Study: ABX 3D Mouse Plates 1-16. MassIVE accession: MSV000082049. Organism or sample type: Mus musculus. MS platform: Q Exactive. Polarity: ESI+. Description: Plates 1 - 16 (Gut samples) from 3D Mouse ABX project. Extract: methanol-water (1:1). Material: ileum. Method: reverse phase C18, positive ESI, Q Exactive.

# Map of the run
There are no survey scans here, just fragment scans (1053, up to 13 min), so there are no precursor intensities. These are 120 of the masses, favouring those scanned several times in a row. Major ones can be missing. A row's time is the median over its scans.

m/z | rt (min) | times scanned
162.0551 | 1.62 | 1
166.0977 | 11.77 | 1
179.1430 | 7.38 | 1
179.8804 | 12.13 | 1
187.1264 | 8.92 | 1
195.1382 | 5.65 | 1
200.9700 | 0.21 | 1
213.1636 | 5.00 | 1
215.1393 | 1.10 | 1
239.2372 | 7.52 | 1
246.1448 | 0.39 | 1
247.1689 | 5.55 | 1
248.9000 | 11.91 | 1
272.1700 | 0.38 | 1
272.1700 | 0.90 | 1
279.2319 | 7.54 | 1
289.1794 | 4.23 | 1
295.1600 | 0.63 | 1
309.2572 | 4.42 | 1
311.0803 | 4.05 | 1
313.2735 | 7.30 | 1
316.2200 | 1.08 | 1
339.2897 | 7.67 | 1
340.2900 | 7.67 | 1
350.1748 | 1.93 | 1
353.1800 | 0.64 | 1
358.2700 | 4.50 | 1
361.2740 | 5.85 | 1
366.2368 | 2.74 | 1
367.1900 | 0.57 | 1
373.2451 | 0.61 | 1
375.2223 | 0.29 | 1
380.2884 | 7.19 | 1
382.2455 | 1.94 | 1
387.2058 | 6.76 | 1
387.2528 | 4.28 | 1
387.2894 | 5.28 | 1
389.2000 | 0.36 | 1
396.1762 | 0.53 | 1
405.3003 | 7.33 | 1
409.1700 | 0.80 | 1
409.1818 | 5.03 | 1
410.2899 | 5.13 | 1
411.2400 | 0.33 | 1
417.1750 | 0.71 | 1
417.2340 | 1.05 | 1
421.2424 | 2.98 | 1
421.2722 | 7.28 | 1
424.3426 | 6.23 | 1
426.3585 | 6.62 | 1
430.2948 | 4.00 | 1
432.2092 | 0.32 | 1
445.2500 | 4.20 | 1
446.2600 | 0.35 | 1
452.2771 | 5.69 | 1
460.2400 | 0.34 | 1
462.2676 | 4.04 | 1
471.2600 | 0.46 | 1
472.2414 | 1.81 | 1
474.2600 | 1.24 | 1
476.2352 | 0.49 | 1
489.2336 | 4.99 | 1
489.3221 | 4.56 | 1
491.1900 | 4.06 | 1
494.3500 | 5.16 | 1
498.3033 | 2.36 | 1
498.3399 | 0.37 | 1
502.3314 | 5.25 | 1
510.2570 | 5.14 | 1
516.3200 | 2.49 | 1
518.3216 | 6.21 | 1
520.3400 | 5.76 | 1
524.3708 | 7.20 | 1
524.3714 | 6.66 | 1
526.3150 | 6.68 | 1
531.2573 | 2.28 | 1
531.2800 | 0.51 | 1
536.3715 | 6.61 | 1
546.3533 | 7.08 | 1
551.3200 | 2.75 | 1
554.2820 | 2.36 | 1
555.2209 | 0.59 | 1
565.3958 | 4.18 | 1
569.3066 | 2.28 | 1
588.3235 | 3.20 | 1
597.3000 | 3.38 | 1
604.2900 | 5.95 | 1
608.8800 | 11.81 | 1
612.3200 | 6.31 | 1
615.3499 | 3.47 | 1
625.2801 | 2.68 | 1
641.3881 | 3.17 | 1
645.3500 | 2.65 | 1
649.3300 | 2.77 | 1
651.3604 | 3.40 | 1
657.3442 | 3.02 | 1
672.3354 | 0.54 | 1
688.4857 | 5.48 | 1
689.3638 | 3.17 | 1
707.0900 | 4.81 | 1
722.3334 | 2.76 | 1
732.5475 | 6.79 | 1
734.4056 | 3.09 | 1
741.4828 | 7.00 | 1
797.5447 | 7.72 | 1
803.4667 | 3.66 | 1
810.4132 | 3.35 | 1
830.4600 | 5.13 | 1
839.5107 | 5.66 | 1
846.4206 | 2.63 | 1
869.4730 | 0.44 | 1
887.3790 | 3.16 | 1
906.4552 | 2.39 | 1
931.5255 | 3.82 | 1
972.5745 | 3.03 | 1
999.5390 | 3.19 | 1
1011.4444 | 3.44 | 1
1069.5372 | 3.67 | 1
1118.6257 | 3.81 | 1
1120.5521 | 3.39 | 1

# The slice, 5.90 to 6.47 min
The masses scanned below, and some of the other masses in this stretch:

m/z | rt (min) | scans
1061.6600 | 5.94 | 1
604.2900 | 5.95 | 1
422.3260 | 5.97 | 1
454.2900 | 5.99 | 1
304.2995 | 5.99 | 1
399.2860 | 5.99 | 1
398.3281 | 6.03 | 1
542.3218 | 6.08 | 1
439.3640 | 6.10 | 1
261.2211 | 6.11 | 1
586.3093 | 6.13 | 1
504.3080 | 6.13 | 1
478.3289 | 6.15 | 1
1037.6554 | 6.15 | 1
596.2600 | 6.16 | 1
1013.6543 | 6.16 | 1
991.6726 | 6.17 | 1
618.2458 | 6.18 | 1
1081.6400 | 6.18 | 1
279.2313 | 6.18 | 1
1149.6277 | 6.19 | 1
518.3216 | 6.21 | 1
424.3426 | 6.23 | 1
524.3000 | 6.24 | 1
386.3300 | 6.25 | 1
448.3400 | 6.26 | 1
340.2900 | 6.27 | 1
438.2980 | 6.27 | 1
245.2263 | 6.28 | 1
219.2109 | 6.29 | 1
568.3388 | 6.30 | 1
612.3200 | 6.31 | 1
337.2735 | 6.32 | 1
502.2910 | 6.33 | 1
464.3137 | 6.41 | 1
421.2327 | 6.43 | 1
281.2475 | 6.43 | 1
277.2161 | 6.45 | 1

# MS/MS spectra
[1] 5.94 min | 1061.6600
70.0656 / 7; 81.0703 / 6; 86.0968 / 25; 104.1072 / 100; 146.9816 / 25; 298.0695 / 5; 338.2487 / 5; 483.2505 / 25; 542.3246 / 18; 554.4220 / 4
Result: Composition C52H100N2NaO14P2+; not identified further. Confidence 0.91.

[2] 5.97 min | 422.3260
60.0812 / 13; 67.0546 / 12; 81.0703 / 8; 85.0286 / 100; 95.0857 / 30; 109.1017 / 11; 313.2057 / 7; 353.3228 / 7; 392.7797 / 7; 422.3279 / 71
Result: Composition C25H44NO4+; not identified further. Confidence 1.00.

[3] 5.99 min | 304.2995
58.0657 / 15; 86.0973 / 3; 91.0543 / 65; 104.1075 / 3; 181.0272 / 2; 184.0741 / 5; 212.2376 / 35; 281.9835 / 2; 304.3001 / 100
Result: [M]+ of C21H38N: Benzododecinium, CCCCCCCCCCCC[N+](C)(C)Cc1ccccc1, or an isomer much like it. Confidence 0.96.

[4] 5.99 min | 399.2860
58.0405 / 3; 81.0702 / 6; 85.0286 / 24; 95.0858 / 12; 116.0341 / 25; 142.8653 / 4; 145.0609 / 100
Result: Assigned ions: 145.0609 C5H9N2O3+, 116.0341 C4H6NO3+, 95.0858 C7H11+, 85.0286 C4H5O2+. Composition C21H39N2O5+; not identified further. Confidence 0.92.

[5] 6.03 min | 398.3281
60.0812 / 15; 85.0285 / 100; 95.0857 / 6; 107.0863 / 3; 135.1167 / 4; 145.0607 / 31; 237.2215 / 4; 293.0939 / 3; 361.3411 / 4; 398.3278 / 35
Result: Assigned ions: 95.0857 C7H11+, 85.0285 C4H5O2+, 60.0812 C3H10N+. Composition C23H44NO4+; not identified further. Confidence 1.00. Likely class: Fatty Acyls.

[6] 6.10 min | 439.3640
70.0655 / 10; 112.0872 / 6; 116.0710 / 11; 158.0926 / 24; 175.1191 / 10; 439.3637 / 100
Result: C24H47N4O3+; most likely C24H46N4O3 as [M+H]+. No structure assigned. Confidence 0.97.

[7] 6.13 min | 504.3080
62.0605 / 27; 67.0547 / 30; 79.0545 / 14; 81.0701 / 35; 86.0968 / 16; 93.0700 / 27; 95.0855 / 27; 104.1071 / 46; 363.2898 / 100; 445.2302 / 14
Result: [M+H]+ of LPE 20:3, C25H46NO7P (rule-based lipid annotation). Double-bond position and branching are not determined.

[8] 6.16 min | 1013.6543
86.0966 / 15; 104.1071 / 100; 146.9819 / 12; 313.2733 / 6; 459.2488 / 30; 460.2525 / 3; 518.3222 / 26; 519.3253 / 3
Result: Composition C48H100N2NaO14P2+; not identified further. Confidence 0.99. Likely class: Glycerophospholipids.

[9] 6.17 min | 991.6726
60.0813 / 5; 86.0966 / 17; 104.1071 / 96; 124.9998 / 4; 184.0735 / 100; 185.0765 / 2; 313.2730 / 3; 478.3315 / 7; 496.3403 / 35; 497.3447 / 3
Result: Composition C48H101N2O14P2+; not identified further. Confidence 0.98. Likely class: Glycerophospholipids.

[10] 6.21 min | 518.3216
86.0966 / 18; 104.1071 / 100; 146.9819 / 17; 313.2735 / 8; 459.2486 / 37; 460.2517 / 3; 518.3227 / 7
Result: Lipid LPC 16:0 (C24H50NO7P, [M+Na]+), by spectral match.

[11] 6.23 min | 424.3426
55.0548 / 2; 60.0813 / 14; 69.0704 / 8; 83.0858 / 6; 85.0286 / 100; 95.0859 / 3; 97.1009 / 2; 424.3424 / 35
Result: Composition C25H46NO4+; not identified further. Confidence 1.00.

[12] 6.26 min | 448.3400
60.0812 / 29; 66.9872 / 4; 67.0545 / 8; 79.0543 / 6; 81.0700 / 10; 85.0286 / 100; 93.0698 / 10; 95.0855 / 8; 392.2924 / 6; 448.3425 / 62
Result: Composition C27H46NO4+; not identified further. Confidence 1.00.

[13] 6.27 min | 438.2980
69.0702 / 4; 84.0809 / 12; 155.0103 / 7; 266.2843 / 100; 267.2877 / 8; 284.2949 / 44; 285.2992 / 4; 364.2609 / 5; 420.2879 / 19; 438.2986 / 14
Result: Peaks explained: 420.2879 C21H43NO5P+, 364.2609 C18H39NO4P+, 284.2949 C18H38NO+, 266.2843 C18H36N+, 155.0103 C3H8O5P+, 84.0809 C5H10N+. C21H44NO6P, seen as [M+H]+: LPE O-16:1.

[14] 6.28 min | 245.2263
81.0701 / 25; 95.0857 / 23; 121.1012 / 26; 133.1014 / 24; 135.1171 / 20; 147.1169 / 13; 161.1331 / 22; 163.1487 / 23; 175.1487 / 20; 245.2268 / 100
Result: Assigned product ions: 121.1012 C9H13+, 81.0701 C6H9+. Composition C18H29+; not identified further. Confidence 1.00.

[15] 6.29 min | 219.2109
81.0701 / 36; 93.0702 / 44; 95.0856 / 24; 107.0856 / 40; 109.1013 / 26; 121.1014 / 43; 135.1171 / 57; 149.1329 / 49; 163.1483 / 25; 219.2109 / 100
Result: Assigned ions: 149.1329 C11H17+, 135.1171 C10H15+, 121.1014 C9H13+, 107.0856 C8H11+, 93.0702 C7H9+, 81.0701 C6H9+. Composition C16H27+; not identified further. Confidence 1.00.

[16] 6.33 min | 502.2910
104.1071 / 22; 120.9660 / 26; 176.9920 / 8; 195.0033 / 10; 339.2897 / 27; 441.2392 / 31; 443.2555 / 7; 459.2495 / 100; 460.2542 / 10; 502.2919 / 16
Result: C23H46NO7P, [M+Na]+: LPE 18:1 or an isomer (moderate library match). Double-bond position and branching are not determined.

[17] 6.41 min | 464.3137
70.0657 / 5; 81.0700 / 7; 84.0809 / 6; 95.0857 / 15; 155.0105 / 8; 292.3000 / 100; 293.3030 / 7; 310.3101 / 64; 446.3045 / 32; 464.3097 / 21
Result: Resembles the [M+H]+ spectrum of LPE O-16:1 (m/z 438.2979); the precursor differs by +C2H2. Ion C23H47NO6P+, neutral C23H46NO6P. Probably C2H2 more (two carbons and a double bond); the site is not known. The scaffold is a hypothesis.

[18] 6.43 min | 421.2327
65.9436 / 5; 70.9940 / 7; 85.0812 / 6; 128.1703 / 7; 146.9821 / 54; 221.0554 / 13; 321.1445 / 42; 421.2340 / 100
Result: C18H39NaO7P+; most likely C18H39O7P as [M+Na]+. No structure assigned. Confidence 0.97.
Ranked candidates for C18H39O7P [M+Na]+: 17% Tri(butoxyethyl)phosphate, CCCCOCCOP(=O)(OCCOCCCC)OCCOCCCC; 83% other

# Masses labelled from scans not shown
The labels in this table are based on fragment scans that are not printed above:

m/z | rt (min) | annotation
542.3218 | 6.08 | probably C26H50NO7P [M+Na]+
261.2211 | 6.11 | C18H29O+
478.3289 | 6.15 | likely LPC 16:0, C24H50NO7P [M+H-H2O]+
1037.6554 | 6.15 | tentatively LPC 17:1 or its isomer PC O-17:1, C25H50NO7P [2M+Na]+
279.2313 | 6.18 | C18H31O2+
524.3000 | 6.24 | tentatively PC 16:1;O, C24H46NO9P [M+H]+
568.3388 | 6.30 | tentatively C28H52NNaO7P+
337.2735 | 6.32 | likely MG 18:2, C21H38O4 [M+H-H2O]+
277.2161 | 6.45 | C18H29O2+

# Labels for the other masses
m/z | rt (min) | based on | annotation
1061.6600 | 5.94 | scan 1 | C52H100N2NaO14P2+
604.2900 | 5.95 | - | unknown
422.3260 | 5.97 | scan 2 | C25H44NO4+
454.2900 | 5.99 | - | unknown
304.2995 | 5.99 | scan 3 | Benzododecinium or an isomer, C21H38N [M]+, usually a lab contaminant
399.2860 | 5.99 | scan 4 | C21H39N2O5+
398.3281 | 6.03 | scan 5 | C23H44NO4+
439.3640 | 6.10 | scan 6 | probably C24H46N4O3 [M+H]+
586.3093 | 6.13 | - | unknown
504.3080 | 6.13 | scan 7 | LPE 20:3, C25H46NO7P [M+H]+
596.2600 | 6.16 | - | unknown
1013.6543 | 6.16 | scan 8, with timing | probably [2M+Na]+ of the molecule that gives 518.3216 (putatively LPC 16:0)
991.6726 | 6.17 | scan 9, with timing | probably [2M+H]+ of the molecule that gives 518.3216 (putatively LPC 16:0)
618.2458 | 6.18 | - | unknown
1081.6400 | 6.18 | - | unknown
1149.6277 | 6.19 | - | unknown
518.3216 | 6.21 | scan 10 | putatively LPC 16:0, C24H50NO7P [M+Na]+
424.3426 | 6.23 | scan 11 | C25H46NO4+
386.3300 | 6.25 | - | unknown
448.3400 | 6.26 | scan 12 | C27H46NO4+
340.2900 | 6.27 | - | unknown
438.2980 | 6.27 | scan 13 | putatively LPE O-16:1, C21H44NO6P [M+H]+
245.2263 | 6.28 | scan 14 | C18H29+
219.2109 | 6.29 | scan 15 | C16H27+
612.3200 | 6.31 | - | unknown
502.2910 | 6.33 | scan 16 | tentatively LPE 18:1 or an isomer, C23H46NO7P [M+Na]+
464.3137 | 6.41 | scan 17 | probably C23H46NO6P [M+H]+
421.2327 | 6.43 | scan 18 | probably C18H39O7P [M+Na]+
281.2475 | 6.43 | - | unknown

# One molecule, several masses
- At 6.21 min, 3 masses probably come from one molecule, putatively LPC 16:0 (C24H50NO7P): 518.3216 [M+Na]+, 991.6726 [2M+H]+ and 1013.6543 [2M+Na]+.